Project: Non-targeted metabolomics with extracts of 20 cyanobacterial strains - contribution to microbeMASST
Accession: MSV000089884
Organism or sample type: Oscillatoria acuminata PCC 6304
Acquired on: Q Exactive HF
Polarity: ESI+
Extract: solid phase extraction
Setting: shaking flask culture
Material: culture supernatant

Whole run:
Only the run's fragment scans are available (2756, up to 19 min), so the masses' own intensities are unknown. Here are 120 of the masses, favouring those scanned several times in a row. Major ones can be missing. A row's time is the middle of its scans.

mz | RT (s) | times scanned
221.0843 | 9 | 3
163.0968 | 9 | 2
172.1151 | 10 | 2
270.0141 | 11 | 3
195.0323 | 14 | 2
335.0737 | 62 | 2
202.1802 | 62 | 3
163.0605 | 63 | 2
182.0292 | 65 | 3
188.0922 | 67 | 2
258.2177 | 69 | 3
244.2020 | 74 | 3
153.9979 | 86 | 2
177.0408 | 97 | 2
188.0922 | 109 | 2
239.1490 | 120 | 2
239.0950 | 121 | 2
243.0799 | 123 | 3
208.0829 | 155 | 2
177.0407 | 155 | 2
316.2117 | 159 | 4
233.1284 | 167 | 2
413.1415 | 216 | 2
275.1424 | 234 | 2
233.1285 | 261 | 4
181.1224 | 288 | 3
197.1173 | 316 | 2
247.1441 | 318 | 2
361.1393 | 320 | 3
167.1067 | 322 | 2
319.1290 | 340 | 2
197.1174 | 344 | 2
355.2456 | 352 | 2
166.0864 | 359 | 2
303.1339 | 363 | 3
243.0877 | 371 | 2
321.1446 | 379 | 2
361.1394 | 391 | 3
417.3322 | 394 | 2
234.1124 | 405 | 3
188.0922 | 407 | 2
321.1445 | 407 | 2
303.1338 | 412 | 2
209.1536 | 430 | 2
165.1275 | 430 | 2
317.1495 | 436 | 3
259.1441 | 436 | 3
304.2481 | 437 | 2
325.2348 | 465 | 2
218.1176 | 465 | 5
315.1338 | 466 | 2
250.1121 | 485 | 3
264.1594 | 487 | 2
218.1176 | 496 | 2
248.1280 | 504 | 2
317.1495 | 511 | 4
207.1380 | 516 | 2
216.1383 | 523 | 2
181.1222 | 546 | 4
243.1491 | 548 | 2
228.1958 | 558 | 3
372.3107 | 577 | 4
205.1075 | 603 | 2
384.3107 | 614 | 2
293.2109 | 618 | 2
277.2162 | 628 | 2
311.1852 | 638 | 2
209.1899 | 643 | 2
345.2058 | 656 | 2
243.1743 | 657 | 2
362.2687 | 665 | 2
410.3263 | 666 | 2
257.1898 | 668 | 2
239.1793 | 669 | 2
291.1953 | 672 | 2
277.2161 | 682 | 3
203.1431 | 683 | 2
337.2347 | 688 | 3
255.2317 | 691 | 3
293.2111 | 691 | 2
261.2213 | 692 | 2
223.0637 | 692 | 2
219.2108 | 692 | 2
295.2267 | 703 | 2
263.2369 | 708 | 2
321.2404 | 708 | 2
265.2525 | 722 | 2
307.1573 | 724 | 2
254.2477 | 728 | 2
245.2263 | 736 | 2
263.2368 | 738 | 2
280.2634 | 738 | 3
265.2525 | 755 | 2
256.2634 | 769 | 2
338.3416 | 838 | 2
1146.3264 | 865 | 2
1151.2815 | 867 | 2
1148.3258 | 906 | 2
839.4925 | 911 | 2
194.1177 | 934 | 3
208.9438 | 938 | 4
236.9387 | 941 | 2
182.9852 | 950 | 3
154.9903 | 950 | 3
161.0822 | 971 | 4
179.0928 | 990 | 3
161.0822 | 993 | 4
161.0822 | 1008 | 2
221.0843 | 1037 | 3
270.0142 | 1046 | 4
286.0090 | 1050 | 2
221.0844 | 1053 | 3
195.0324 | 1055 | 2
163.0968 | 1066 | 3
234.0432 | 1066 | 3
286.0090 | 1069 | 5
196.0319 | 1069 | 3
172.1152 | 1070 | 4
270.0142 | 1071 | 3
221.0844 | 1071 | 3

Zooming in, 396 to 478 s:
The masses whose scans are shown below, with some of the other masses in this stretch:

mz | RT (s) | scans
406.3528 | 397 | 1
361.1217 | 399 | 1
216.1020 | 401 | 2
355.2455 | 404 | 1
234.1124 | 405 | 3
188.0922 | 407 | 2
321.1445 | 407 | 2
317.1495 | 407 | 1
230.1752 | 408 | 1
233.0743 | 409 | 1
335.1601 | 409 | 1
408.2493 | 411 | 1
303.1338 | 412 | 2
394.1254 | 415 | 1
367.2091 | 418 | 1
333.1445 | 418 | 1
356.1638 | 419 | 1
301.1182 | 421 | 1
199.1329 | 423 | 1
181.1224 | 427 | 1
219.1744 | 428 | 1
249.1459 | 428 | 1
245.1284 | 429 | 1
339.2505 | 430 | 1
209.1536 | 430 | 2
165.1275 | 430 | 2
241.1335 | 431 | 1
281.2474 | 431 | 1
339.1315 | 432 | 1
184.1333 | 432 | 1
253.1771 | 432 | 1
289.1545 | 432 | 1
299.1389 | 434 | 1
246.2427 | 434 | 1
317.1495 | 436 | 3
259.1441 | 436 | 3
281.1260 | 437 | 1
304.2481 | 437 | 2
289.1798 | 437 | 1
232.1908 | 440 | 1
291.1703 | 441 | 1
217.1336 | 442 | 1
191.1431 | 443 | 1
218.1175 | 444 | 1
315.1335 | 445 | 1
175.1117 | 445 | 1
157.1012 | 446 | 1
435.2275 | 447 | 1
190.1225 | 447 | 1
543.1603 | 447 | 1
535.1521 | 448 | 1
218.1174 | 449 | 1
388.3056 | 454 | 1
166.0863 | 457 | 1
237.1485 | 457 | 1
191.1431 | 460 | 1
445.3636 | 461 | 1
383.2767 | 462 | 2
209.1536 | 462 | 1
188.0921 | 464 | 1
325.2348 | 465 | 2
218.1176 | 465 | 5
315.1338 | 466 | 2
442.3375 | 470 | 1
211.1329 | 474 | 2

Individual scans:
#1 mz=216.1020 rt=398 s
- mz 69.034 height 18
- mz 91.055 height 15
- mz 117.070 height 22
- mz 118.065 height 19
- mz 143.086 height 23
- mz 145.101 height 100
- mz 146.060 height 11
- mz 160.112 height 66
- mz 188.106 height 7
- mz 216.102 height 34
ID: Ion formula C13H14NO2+; adduct and structure open. Confidence 0.91.
Peak formulas, by exact mass:
  216.102 precursor
  160.112 C11H14N+ (C2O2 lost)
  146.060 C9H8NO+ (C4H6O lost)
  145.101 C11H13+ (C2HNO2 lost)
  143.086 C11H11+ (C2H3NO2 lost)
  118.065 C8H8N+ (C5H6O2 lost)
  117.070 C9H9+ (C4H5NO2 lost)
  91.055 C7H7+
  69.034 C4H5O+

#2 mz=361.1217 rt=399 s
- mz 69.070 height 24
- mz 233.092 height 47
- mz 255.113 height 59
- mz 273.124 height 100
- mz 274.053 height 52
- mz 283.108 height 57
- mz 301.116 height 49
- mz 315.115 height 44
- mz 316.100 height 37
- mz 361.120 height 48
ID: Formula candidates: C18H21N2O4S+, score 0.92. The first would be C18H20N2O4S as [M+H]+. Under C18H21N2O4S+: assigned product ions: 283.108 C16H15N2O3+, 274.053 C14H12NO3S+, 273.124 C15H17N2O3+, 255.113 C15H15N2O2+, 233.092 C12H13N2O3+, 69.070 C5H9+.

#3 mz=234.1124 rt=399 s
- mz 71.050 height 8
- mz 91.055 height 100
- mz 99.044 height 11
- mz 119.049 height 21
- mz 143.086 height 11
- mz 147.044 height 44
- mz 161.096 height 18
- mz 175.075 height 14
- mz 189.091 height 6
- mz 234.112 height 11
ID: Ion formula C13H16NO3+; adduct and structure open. Confidence 0.97.
Peak formulas, by exact mass:
  234.112 precursor
  189.091 C12H13O2+ (CH3NO lost)
  175.075 C11H11O2+ (C2H5NO lost)
  161.096 C11H13O+ (C2H3NO2 lost)
  147.044 C9H7O2+ (C4H9NO lost)
  143.086 C11H11+ (C2H5NO3 lost)
  119.049 C8H7O+
  99.044 C5H7O2+
  91.055 C7H7+
  71.050 C4H7O+

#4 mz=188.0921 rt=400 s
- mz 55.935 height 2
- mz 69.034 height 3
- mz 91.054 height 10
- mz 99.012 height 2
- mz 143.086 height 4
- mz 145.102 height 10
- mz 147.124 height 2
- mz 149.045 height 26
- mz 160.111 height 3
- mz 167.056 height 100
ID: Likely siloxane background ion. Confidence 0.95.

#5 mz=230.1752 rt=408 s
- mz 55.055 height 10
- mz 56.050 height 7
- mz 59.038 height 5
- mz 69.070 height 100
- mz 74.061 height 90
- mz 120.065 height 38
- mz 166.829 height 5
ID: C12H24NO3+; most likely C12H23NO3 as [M+H]+. No structure assigned. Confidence 0.87. Likely class: Carboxylic acids and derivatives.
Peak formulas, by exact mass:
  120.065 C4H10NO3+
  74.061 C3H8NO+
  69.070 C5H9+
  56.050 C3H6N+
  55.055 C4H7+

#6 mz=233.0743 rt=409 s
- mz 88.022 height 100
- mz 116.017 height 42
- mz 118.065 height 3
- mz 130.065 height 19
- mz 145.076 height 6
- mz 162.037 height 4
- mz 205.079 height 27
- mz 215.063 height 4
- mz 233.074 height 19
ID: C12H13N2OS+; most likely C12H12N2OS as [M+H]+. No structure assigned. Confidence 0.97.
Peak formulas, by exact mass:
  233.074 precursor
  205.079 C11H13N2S+ (CO lost)
  162.037 C9H8NS+ (C3H5NO lost)
  145.076 C9H9N2+ (C3H4OS lost)
  130.065 C9H8N+
  116.017 C4H6NOS+
  88.022 C3H6NS+
Candidates for C12H12N2OS [M+H]+, with the chance of each:
  O=C1NCCSC1c1c[nH]c2ccccc12 (in silico): 0.08
  O=C1SCCNC1c1c[nH]c2ccccc12 (in silico): 0.05
  O=CN1CCSC1c1c[nH]c2ccccc12 (in silico): 0.04
  other: 0.83

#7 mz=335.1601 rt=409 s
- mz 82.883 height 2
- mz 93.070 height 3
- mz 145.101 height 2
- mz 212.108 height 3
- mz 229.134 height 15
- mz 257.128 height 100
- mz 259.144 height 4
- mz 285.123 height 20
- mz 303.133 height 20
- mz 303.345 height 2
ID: C17H23N2O5+; most likely C17H22N2O5 as [M+H]+. No structure assigned. Confidence 0.95.
Peak formulas, by exact mass:
  259.144 C15H19N2O2+ (C2H4O3 lost)
  257.128 C15H17N2O2+ (C2H6O3 lost)
  229.134 C14H17N2O+

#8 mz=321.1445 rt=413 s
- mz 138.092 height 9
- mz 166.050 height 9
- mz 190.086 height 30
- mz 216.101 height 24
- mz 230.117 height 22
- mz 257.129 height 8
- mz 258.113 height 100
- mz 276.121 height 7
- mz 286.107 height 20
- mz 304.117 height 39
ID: Ion formula C16H21N2O5+; adduct and structure open. Confidence 1.00.
Peak formulas, by exact mass:
  286.107 C16H16NO4+ (H2O + NH3 lost)
  258.113 C15H16NO3+ (CH5NO2 lost)
  257.129 C15H17N2O2+ (CH2O2 + H2O lost)
  190.086 C11H12NO2+
  166.050 C8H8NO3+
  138.092 C8H12NO+

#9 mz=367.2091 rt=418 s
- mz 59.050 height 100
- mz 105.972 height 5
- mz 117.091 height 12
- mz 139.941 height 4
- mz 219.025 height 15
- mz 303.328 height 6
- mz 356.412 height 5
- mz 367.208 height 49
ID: Tentative composition C18H32NaO6+. Confidence 0.70.
Peak formulas, by exact mass:
  367.208 precursor
  117.091 C6H13O2+
  59.050 C3H7O+

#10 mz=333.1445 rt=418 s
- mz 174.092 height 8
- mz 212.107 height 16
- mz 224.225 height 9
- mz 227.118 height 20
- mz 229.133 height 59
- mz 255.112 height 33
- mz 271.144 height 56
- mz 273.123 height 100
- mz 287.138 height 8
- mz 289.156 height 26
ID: C17H21N2O5+; most likely C17H20N2O5 as [M+H]+. No structure assigned. Confidence 0.95.
Peak formulas, by exact mass:
  289.156 C16H21N2O3+ (CO2 lost)
  273.123 C15H17N2O3+ (C2H4O2 lost)
  271.144 C16H19N2O2+ (CH2O3 lost)
  229.133 C14H17N2O+
  227.118 C14H15N2O+
  212.107 C14H14NO+
  174.092 C11H12NO+
Candidates for C17H20N2O5 [M+H]+, with the chance of each:
  CCC1=C(C)C(=O)NC1=Cc1[nH]c(C(=O)O)c(CCC(=O)O)c1C: 0.15
  other: 0.85

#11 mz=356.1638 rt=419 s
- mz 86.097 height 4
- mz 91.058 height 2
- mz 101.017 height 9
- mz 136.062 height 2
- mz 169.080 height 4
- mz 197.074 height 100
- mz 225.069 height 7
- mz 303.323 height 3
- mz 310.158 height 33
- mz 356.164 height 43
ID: C16H26N3O4S+; most likely C16H25N3O4S as [M+H]+. No structure assigned. Confidence 0.95. Likely class: Carboxylic acids and derivatives.
Peak formulas, by exact mass:
  356.164 precursor
  225.069 C10H13N2O2S+
  197.074 C9H13N2OS+
  169.080 C8H13N2S+
  101.017 C3H5N2S+

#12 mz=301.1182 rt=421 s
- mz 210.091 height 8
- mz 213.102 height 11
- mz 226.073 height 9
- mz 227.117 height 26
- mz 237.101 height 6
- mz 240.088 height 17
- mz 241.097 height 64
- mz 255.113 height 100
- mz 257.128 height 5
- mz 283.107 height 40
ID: C16H17N2O4+; most likely C16H16N2O4 as [M+H]+. No structure assigned.

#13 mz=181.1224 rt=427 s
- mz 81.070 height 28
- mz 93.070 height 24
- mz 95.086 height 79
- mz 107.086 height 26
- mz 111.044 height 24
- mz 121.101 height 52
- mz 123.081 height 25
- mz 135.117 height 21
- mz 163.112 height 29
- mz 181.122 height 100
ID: Ion formula C11H17O2+; adduct and structure open. Confidence 1.00.
Peak formulas, by exact mass:
  181.122 precursor
  163.112 C11H15O+ (H2O lost)
  135.117 C10H15+ (CH2O2 lost)
  123.081 C8H11O+ (C3H6O lost)
  121.101 C9H13+ (C2H4O2 lost)
  111.044 C6H7O2+ (C5H10 lost)
  107.086 C8H11+ (C3H6O2 lost)
  95.086 C7H11+ (C4H6O2 lost)
  93.070 C7H9+ (C4H8O2 lost)
  81.070 C6H9+

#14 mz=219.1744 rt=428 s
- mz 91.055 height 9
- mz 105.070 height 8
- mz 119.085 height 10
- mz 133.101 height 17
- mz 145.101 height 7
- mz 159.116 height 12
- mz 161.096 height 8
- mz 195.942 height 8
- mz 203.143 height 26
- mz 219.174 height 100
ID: Ion formula C15H23O+; adduct and structure open. Confidence 1.00.
Peak formulas, by exact mass:
  219.174 precursor
  203.143 C14H19O+ (CH4 lost)
  161.096 C11H13O+ (C4H10 lost)
  159.116 C12H15+ (C3H8O lost)
  145.101 C11H13+ (C4H10O lost)
  133.101 C10H13+ (C5H10O lost)
  119.085 C9H11+
  105.070 C8H9+
  91.055 C7H7+

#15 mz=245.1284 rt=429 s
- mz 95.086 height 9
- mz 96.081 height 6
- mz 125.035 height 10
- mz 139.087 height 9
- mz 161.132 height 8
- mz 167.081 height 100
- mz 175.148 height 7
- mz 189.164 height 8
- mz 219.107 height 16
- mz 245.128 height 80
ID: C14H17N2O2+; most likely C14H16N2O2 as [M+H]+. No structure assigned. Confidence 0.77.
Peak formulas, by exact mass:
  245.128 precursor
  167.081 C8H11N2O2+ (C6H6 lost)
  161.132 C12H17+ (C2N2O2 lost)
  139.087 C7H11N2O+
  125.035 C5H5N2O2+
  96.081 C6H10N+
  95.086 C7H11+

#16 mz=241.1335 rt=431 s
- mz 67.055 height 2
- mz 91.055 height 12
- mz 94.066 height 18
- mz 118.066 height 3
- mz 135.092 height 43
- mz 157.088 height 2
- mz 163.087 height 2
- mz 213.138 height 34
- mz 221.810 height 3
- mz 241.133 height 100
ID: C15H17N2O+; most likely C15H16N2O as [M+H]+. No structure assigned. Confidence 0.71.
Peak formulas, by exact mass:
  241.133 precursor
  213.138 C14H17N2+ (CO lost)
  163.087 C9H11N2O+ (C6H6 lost)
  135.092 C8H11N2+
  118.066 C8H8N+
  94.066 C6H8N+
  91.055 C7H7+
  67.055 C5H7+

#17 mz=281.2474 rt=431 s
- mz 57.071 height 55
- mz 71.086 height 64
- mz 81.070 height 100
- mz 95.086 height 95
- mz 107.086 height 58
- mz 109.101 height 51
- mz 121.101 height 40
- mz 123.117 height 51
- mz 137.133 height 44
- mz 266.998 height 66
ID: Ion formula C18H33O2+; adduct and structure open. Confidence 1.00.
Peak formulas, by exact mass:
  137.133 C10H17+
  123.117 C9H15+
  121.101 C9H13+
  109.101 C8H13+
  107.086 C8H11+
  95.086 C7H11+
  81.070 C6H9+
  71.086 C5H11+
  57.071 C4H9+

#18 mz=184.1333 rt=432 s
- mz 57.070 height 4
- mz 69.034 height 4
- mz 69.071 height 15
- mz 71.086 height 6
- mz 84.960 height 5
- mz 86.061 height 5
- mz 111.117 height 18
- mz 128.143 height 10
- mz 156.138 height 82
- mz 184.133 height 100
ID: Ion formula C10H18NO2+; adduct and structure open. Confidence 0.98.
Peak formulas, by exact mass:
  184.133 precursor
  156.138 C9H18NO+ (CO lost)
  128.143 C8H18N+ (C2O2 lost)
  111.117 C8H15+ (C2H3NO2 lost)
  86.061 C4H8NO+ (C6H10O lost)
  71.086 C5H11+
  69.071 C5H9+
  69.034 C4H5O+
  57.070 C4H9+
Candidates for C10H17NO2 [M+H]+, with the chance of each:
  3,3,4,4,5-pentamethylpiperidine-2,6-dione, CC1C(=O)NC(=O)C(C)(C)C1(C)C: 0.05
  4-butyl-3,3-dimethylpyrrolidine-2,5-dione, CCCCC1C(=O)NC(=O)C1(C)C: 0.05
  Methyprylon, CCC1(CC)C(=O)NCC(C)C1=O: 0.04
  CCC1(CC)C(=O)NC(=O)C1(C)C (in silico): 0.03
  other: 0.83

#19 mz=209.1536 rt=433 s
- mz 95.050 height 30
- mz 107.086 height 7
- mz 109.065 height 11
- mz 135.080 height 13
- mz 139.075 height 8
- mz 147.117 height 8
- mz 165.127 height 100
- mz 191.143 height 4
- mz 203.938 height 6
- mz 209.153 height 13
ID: Ion formula C13H21O2+; adduct and structure open. Confidence 0.99.
Peak formulas, by exact mass:
  209.153 precursor
  165.127 C11H17O+ (C2H4O lost)
  147.117 C11H15+ (C2H6O2 lost)
  139.075 C8H11O2+ (C5H10 lost)
  135.080 C9H11O+ (C4H10O lost)
  109.065 C7H9O+
  107.086 C8H11+
  95.050 C6H7O+

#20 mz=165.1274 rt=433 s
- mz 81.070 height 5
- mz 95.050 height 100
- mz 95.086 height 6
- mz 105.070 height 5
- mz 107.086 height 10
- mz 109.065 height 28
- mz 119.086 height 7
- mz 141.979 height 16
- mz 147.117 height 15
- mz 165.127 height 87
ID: Ion formula C11H17O+; adduct and structure open. Confidence 1.00.
Peak formulas, by exact mass:
  165.127 precursor
  147.117 C11H15+ (H2O lost)
  119.086 C9H11+ (C2H6O lost)
  109.065 C7H9O+ (C4H8 lost)
  107.086 C8H11+ (C3H6O lost)
  105.070 C8H9+ (C3H8O lost)
  95.086 C7H11+ (C4H6O lost)
  95.050 C6H7O+ (C5H10 lost)
  81.070 C6H9+ (C5H8O lost)

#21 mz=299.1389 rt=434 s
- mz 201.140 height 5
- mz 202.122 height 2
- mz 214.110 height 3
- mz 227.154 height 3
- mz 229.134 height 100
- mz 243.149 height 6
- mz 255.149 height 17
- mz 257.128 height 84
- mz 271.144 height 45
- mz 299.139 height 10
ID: Ion formula C17H19N2O3+; adduct and structure open. Confidence 0.98.
Peak formulas, by exact mass:
  299.139 precursor
  271.144 C16H19N2O2+ (CO lost)
  257.128 C15H17N2O2+ (C2H2O lost)
  243.149 C15H19N2O+ (C2O2 lost)
  229.134 C14H17N2O+ (C3H2O2 lost)
  201.140 C13H17N2+ (C4H2O3 lost)

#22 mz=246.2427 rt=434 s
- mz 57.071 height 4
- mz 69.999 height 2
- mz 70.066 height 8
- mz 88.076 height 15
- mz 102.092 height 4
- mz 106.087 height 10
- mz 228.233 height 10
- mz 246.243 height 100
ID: Ion formula C14H32NO2+; adduct and structure open. Confidence 1.00.
Peak formulas, by exact mass:
  246.243 precursor
  228.233 C14H30NO+ (H2O lost)
  57.071 C4H9+

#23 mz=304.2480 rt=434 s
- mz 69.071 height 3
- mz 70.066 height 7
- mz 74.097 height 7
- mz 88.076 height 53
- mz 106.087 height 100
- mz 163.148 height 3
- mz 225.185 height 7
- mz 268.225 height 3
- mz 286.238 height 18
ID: C16H34NO4+; most likely C16H33NO4 as [M+H]+. No structure assigned. Confidence 0.99. Likely class: Fatty Acyls.
Peak formulas, by exact mass:
  286.238 C16H32NO3+ (H2O lost)
  225.185 C14H25O2+
  106.087 C4H12NO2+
  88.076 C4H10NO+
  74.097 C4H12N+
  70.066 C4H8N+
Candidates for C16H33NO4 [M+H]+, with the chance of each:
  O=C(CCCCCCCCCCCO)N(CCO)CCO (in silico): 0.11
  O=C(CCCCCCCCCCCO)OCCNCCO (in silico): 0.03
  other: 0.86

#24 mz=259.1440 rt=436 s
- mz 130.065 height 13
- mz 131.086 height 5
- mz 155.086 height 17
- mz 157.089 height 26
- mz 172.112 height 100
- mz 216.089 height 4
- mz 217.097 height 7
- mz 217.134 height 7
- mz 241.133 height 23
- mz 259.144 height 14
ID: C15H19N2O2+; most likely C15H18N2O2 as [M+H]+. No structure assigned. Confidence 0.93.
Peak formulas, by exact mass:
  259.144 precursor
  241.133 C15H17N2O+ (H2O lost)
  217.134 C13H17N2O+ (C2H2O lost)
  217.097 C12H13N2O2+ (C3H6 lost)
  172.112 C12H14N+ (C3H5NO2 lost)
  157.089 C11H11N+•
  155.086 C12H11+
  131.086 C10H11+
  130.065 C9H8N+

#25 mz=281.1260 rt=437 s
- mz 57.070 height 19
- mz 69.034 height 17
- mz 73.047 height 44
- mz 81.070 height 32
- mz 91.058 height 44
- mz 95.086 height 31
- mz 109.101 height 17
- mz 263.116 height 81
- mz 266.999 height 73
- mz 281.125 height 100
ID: Comes out with scan 24, and together they fit one molecule, C15H18N2O2, as [M+H]+ there and [M+Na]+ here. Going by this scan only: Losses from the precursor: H2O to 263.116. Small ions: 109.101 C8H13+, 95.086 C7H11+, 81.070 C6H9+, 69.034 C4H5O+, 57.070 C4H9+.

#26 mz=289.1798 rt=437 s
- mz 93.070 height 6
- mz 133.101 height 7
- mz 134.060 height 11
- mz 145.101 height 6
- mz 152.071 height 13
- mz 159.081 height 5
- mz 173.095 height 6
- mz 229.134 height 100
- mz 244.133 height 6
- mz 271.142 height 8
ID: Ion formula C18H25O3+; adduct and structure open. This scan alone may not settle the call. Some main peaks are unassigned, so the spectrum may be mixed.

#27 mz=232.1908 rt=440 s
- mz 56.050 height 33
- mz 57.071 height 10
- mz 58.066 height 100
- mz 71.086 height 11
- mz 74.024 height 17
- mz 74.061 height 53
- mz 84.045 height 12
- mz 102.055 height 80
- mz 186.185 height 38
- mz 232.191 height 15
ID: C12H26NO3+; most likely C12H25NO3 as [M+H]+. No structure assigned. Confidence 0.99. Likely class: Carboxylic acids and derivatives.
Peak formulas, by exact mass:
  232.191 precursor
  186.185 C11H24NO+ (CH2O2 lost)
  102.055 C4H8NO2+
  84.045 C4H6NO+
  74.061 C3H8NO+
  74.024 C2H4NO2+
  71.086 C5H11+
  58.066 C3H8N+
  57.071 C4H9+
  56.050 C3H6N+
Candidates for C12H25NO3 [M+H]+, with the chance of each:
  2-amino-4-octoxybutanoic acid, CCCCCCCCOCCC(N)C(=O)O: 0.41
  other: 0.59

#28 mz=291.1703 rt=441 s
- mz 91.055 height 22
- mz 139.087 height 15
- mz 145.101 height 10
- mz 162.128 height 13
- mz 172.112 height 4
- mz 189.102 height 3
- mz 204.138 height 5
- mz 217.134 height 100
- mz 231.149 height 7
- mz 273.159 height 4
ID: C16H23N2O3+; most likely C16H22N2O3 as [M+H]+. No structure assigned. Confidence 0.82.
Peak formulas, by exact mass:
  231.149 C14H19N2O+ (C2H4O2 lost)
  217.134 C13H17N2O+ (C3H6O2 lost)
  204.138 C13H18NO+ (C3H5NO2 lost)
  172.112 C12H14N+
  162.128 C11H16N+
  145.101 C11H13+
  139.087 C7H11N2O+
  91.055 C7H7+

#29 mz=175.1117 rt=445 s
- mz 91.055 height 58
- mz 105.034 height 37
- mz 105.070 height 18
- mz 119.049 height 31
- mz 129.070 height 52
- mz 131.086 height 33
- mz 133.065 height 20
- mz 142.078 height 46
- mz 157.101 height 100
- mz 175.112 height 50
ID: Ion formula C12H15O+; adduct and structure open. Confidence 1.00.
Peak formulas, by exact mass:
  175.112 precursor
  157.101 C12H13+ (H2O lost)
  142.078 C11H10+•
  133.065 C9H9O+ (C3H6 lost)
  131.086 C10H11+ (C2H4O lost)
  129.070 C10H9+ (C2H6O lost)
  119.049 C8H7O+ (C4H8 lost)
  105.070 C8H9+ (C4H6O lost)
  105.034 C7H5O+ (C5H10 lost)
  91.055 C7H7+ (C5H8O lost)

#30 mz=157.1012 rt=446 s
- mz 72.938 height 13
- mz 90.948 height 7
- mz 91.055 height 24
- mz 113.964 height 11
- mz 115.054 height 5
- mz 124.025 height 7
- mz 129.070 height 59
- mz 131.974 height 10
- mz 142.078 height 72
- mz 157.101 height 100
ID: Ion formula C12H13+; adduct and structure open. Confidence 0.97.
Peak formulas, by exact mass:
  157.101 precursor
  142.078 C11H10+•
  129.070 C10H9+ (C2H4 lost)
  115.054 C9H7+ (C3H6 lost)
  91.055 C7H7+ (C5H6 lost)

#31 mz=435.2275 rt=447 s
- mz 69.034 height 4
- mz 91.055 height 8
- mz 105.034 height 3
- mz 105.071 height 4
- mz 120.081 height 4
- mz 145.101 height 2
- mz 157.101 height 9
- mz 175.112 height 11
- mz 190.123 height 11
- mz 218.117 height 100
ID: Tentative composition C26H31N2O4+. Confidence 0.66.
Peak formulas, by exact mass:
  218.117 C13H16NO2+
  190.123 C12H16NO+
  175.112 C12H15O+
  157.101 C12H13+
  120.081 C8H10N+
  105.071 C8H9+
  91.055 C7H7+
  69.034 C4H5O+

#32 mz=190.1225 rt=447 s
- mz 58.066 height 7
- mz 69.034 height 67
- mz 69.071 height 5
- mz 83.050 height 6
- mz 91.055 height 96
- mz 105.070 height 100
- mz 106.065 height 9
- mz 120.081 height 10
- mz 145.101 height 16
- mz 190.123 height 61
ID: Ion formula C12H16NO+; adduct and structure open. Confidence 0.98.
Peak formulas, by exact mass:
  190.123 precursor
  145.101 C11H13+ (CH3NO lost)
  120.081 C8H10N+ (C4H6O lost)
  106.065 C7H8N+ (C5H8O lost)
  105.070 C8H9+ (C4H7NO lost)
  91.055 C7H7+ (C5H9NO lost)
  83.050 C5H7O+
  69.071 C5H9+
  69.034 C4H5O+
  58.066 C3H8N+

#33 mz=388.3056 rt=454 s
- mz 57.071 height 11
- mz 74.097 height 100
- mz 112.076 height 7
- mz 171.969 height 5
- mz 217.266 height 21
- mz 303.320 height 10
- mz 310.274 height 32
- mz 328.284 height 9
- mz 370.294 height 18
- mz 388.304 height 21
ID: Tentative composition C21H42NO5+. Confidence 0.83.
Peak formulas, by exact mass:
  388.304 precursor
  310.274 C19H36NO2+ (C2H6O3 lost)
  112.076 C6H10NO+
  74.097 C4H12N+
  57.071 C4H9+

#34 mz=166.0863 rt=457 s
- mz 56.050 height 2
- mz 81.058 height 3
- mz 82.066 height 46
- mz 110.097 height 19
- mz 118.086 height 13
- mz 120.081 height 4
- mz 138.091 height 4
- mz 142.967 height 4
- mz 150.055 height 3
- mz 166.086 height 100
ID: Ion formula C9H12NO2+; adduct and structure open. Confidence 1.00.
Peak formulas, by exact mass:
  166.086 precursor
  150.055 C8H8NO2+ (CH4 lost)
  138.091 C8H12NO+ (CO lost)
  120.081 C8H10N+ (CH2O2 lost)
  110.097 C7H12N+ (C2O2 lost)
  82.066 C5H8N+ (C4H4O2 lost)
  56.050 C3H6N+

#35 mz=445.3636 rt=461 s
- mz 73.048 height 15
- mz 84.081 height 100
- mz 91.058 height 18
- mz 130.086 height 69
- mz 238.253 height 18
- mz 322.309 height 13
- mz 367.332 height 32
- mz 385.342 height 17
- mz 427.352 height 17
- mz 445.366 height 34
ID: C24H49N2O5+; most likely C24H48N2O5 as [M+H]+. No structure assigned. Confidence 0.83. Likely class: Carboxylic acids and derivatives.
Peak formulas, by exact mass:
  445.366 precursor
  367.332 C22H43N2O2+ (C2H6O3 lost)
  130.086 C6H12NO2+
  84.081 C5H10N+

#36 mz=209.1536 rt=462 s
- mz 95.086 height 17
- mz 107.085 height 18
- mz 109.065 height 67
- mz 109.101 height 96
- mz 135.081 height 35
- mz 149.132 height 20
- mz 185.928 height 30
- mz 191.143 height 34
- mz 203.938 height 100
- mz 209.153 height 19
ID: C13H21O2+; most likely C13H20O2 as [M+H]+. No structure assigned. Confidence 0.80.
Peak formulas, by exact mass:
  209.153 precursor
  191.143 C13H19O+ (H2O lost)
  149.132 C11H17+ (C2H4O2 lost)
  135.081 C9H11O+ (C4H10O lost)
  109.101 C8H13+
  109.065 C7H9O+
  107.085 C8H11+
  95.086 C7H11+

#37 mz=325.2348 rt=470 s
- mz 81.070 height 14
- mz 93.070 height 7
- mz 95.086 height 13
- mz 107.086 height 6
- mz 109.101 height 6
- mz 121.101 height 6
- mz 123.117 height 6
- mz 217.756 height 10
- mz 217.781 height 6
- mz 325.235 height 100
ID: Small ions: 123.117 C9H15+, 121.101 C9H13+, 107.086 C8H11+, 95.086 C7H11+, 93.070 C7H9+, 81.070 C6H9+.

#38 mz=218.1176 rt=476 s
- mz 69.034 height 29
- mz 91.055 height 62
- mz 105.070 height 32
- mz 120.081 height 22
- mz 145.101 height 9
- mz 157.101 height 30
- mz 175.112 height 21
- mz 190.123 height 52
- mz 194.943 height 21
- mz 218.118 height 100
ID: Ion formula C13H16NO2+; adduct and structure open. Confidence 1.00.
Peak formulas, by exact mass:
  218.118 precursor
  190.123 C12H16NO+ (CO lost)
  175.112 C12H15O+ (HNCO lost)
  157.101 C12H13+ (CH3NO2 lost)
  145.101 C11H13+ (C2H3NO2 lost)
  120.081 C8H10N+ (C5H6O2 lost)
  105.070 C8H9+
  91.055 C7H7+
  69.034 C4H5O+
Candidates for C13H15NO2 [M+H]+, with the chance of each:
  Fenimide, CCC1C(=O)NC(=O)C1(C)c1ccccc1: 0.37
  Glutethimide, CCC1(c2ccccc2)CCC(=O)NC1=O: 0.22
  CC1(C)C(=O)NC(=O)C1(C)c1ccccc1 (in silico): 0.05
  3-ethyl-4-phenylpiperidine-2,6-dione, CCC1C(=O)NC(=O)CC1c1ccccc1: 0.05
  other: 0.31

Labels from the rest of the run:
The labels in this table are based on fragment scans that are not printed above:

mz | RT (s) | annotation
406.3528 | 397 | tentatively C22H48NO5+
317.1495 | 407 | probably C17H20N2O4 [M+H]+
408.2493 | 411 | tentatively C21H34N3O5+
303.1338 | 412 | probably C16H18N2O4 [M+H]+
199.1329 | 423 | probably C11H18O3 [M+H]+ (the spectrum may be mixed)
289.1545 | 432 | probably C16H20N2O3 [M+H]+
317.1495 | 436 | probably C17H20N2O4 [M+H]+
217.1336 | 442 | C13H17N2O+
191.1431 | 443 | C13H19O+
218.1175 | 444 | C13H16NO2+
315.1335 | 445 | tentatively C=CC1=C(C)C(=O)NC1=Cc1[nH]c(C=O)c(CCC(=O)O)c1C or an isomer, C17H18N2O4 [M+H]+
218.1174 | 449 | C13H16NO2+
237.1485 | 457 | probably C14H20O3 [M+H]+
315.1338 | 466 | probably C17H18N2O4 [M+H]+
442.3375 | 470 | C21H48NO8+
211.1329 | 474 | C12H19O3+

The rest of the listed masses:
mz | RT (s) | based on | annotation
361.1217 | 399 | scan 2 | not assigned
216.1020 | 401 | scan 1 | C13H14NO2+
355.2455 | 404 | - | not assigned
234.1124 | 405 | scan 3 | C13H16NO3+
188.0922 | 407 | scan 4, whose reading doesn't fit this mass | not assigned
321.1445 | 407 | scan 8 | C16H21N2O5+
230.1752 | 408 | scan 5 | probably C12H23NO3 [M+H]+
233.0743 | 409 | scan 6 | probably C12H12N2OS [M+H]+
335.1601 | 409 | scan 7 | probably C17H22N2O5 [M+H]+
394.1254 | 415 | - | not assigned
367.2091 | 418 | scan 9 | tentatively C18H32NaO6+
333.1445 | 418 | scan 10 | probably C17H20N2O5 [M+H]+
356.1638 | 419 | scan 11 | probably C16H25N3O4S [M+H]+
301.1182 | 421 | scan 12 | probably C16H16N2O4 [M+H]+
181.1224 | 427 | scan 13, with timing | probably [M+H-H2O]+ of the molecule that gives 199.1329 (C11H18O3)
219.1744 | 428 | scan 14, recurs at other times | C15H23O+ (perhaps background, or a peak's tail)
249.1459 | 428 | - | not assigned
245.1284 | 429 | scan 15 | probably C14H16N2O2 [M+H]+
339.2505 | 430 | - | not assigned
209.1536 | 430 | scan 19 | C13H21O2+
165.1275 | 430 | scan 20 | C11H17O+
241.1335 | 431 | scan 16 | probably C15H16N2O [M+H]+
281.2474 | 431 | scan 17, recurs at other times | C18H33O2+ (perhaps background, or a peak's tail)
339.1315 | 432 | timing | probably [M+Na]+ of the molecule that gives 317.1495 (C17H20N2O4)
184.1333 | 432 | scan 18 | C10H18NO2+
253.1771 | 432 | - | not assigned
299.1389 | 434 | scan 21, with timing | probably [M+H-H2O]+ of the molecule that gives 317.1495 (C17H20N2O4)
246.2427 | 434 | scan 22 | C14H32NO2+
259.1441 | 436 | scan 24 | probably C15H18N2O2 [M+H]+
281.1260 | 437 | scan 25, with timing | probably [M+Na]+ of the molecule that gives 259.1441 (C15H18N2O2)
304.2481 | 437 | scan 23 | probably C16H33NO4 [M+H]+
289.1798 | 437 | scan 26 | probably C18H25O3+ (the spectrum may be mixed)
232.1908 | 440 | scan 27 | probably C12H25NO3 [M+H]+
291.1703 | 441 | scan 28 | probably C16H22N2O3 [M+H]+
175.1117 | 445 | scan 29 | C12H15O+
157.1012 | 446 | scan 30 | C12H13+
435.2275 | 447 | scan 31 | tentatively C26H31N2O4+
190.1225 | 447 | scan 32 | C12H16NO+
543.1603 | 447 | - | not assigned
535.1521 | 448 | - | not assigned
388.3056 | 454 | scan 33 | tentatively C21H42NO5+
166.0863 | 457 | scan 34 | C9H12NO2+
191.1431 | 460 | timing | probably [M+H-H2O]+ of the molecule that gives 209.1536 (C13H20O2)
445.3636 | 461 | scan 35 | probably C24H48N2O5 [M+H]+
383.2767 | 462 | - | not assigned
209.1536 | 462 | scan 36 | probably C13H20O2 [M+H]+
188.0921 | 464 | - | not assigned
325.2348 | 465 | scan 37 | not assigned
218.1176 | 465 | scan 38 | C13H16NO2+

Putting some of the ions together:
- At 423 s, 2 masses probably come from one molecule, C11H18O3: 199.1329 [M+H]+ and 181.1224 [M+H-H2O]+.
- At 436 s, 3 masses probably come from one molecule, C17H20N2O4: 317.1495 [M+H]+, 339.1315 [M+Na]+ and 299.1389 [M+H-H2O]+.
- At 436 s, 2 masses probably come from one molecule, C15H18N2O2: 259.1441 [M+H]+ and 281.1260 [M+Na]+.
- At 462 s, 2 masses probably come from one molecule, C13H20O2: 209.1536 [M+H]+ and 191.1431 [M+H-H2O]+.